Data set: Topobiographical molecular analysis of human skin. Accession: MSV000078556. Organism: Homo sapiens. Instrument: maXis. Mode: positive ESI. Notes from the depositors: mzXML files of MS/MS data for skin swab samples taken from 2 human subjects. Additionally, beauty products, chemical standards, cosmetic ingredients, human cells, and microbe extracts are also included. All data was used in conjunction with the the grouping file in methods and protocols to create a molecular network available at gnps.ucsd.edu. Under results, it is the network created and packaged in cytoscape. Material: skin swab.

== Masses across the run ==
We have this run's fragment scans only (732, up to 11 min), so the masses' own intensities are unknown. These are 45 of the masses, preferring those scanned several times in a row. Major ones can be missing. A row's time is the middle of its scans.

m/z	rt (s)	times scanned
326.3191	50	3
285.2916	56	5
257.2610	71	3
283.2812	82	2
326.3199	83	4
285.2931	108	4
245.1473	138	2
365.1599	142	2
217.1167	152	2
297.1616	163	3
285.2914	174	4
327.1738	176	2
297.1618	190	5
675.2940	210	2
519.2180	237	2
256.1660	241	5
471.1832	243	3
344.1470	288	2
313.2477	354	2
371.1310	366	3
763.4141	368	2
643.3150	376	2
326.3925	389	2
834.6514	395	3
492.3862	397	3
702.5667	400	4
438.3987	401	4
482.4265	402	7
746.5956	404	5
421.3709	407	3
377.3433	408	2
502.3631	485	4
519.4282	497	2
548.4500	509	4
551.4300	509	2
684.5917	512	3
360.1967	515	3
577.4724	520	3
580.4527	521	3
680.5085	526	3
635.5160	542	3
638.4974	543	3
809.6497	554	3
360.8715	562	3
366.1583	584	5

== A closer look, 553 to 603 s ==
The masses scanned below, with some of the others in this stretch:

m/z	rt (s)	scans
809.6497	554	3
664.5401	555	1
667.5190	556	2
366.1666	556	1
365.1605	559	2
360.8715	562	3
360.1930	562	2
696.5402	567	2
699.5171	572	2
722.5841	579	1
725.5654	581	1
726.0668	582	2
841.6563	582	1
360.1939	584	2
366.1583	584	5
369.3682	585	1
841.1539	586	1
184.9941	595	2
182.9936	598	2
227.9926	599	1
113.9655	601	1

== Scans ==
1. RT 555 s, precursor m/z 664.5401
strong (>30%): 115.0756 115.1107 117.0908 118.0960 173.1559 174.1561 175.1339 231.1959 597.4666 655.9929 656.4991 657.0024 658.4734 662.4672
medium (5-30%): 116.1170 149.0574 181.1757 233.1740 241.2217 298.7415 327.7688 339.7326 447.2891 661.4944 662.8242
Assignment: Tentative composition C36H74NO9+. This scan alone may not settle the call.

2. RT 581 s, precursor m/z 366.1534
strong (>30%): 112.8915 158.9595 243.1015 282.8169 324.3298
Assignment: Tentative composition C16H25NNaO7+. Another ion of the same compound would help confirm this.

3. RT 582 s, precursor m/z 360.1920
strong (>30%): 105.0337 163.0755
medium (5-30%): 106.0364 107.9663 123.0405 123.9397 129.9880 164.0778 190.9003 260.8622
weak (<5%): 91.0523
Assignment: Tentative composition C19H26N3O4+. Another ion of the same compound would help confirm this. (p = 0.58).
Assigned peaks:
- 91.0523 C7H7+
- 105.0337 C7H5O+
- 123.0405 C2H7N2O4+
- 163.0755 C10H11O2+ (loss of C9H15N3O2)

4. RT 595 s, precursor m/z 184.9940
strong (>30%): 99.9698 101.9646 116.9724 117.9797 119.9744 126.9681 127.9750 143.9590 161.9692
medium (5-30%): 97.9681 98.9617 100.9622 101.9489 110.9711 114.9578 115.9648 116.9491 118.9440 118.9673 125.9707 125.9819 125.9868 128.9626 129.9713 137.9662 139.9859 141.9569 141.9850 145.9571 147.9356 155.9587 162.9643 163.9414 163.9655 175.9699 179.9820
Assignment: Likely inorganic or metal-containing ion. (p = 0.80)

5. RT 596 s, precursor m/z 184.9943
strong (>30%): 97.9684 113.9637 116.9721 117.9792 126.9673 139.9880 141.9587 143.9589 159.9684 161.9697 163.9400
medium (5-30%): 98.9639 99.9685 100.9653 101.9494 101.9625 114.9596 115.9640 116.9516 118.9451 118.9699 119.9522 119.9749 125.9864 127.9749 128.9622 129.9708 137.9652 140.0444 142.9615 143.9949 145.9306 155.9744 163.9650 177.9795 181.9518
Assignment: Likely inorganic or metal-containing ion. (p = 0.80)

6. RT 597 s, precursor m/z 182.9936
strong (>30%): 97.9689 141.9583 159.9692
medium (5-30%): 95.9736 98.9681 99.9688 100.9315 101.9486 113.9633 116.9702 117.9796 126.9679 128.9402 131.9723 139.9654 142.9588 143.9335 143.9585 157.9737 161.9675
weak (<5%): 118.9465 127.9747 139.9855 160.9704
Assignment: Likely inorganic or metal-containing ion. (p = 0.80)

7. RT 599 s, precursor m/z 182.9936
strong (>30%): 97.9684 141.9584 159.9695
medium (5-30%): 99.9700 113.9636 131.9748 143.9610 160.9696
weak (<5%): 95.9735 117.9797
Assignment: Likely inorganic or metal-containing ion. (p = 0.80)

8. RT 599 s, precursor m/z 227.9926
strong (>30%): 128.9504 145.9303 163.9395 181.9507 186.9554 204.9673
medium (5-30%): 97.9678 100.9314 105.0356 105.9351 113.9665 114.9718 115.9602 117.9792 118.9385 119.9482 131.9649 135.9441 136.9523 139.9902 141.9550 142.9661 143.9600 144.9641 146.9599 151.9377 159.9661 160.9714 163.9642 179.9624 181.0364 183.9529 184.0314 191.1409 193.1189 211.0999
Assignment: Likely inorganic or metal-containing ion. (p = 0.80)

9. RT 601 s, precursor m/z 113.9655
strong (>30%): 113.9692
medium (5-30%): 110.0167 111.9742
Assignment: Likely inorganic or metal-containing ion. This scan alone may not settle the call. (p = 0.74)

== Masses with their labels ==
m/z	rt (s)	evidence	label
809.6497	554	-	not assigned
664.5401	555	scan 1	tentatively C36H74NO9+
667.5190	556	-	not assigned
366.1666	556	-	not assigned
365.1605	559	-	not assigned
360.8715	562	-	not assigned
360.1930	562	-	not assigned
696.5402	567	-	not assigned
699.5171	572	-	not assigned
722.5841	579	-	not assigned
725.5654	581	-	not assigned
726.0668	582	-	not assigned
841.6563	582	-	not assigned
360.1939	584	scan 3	tentatively C19H26N3O4+
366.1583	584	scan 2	tentatively C16H25NNaO7+
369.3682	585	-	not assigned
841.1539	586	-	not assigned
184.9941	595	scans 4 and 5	probably an inorganic or metal-containing ion
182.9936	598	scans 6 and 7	probably an inorganic or metal-containing ion
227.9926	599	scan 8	probably an inorganic or metal-containing ion
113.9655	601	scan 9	probably an inorganic or metal-containing ion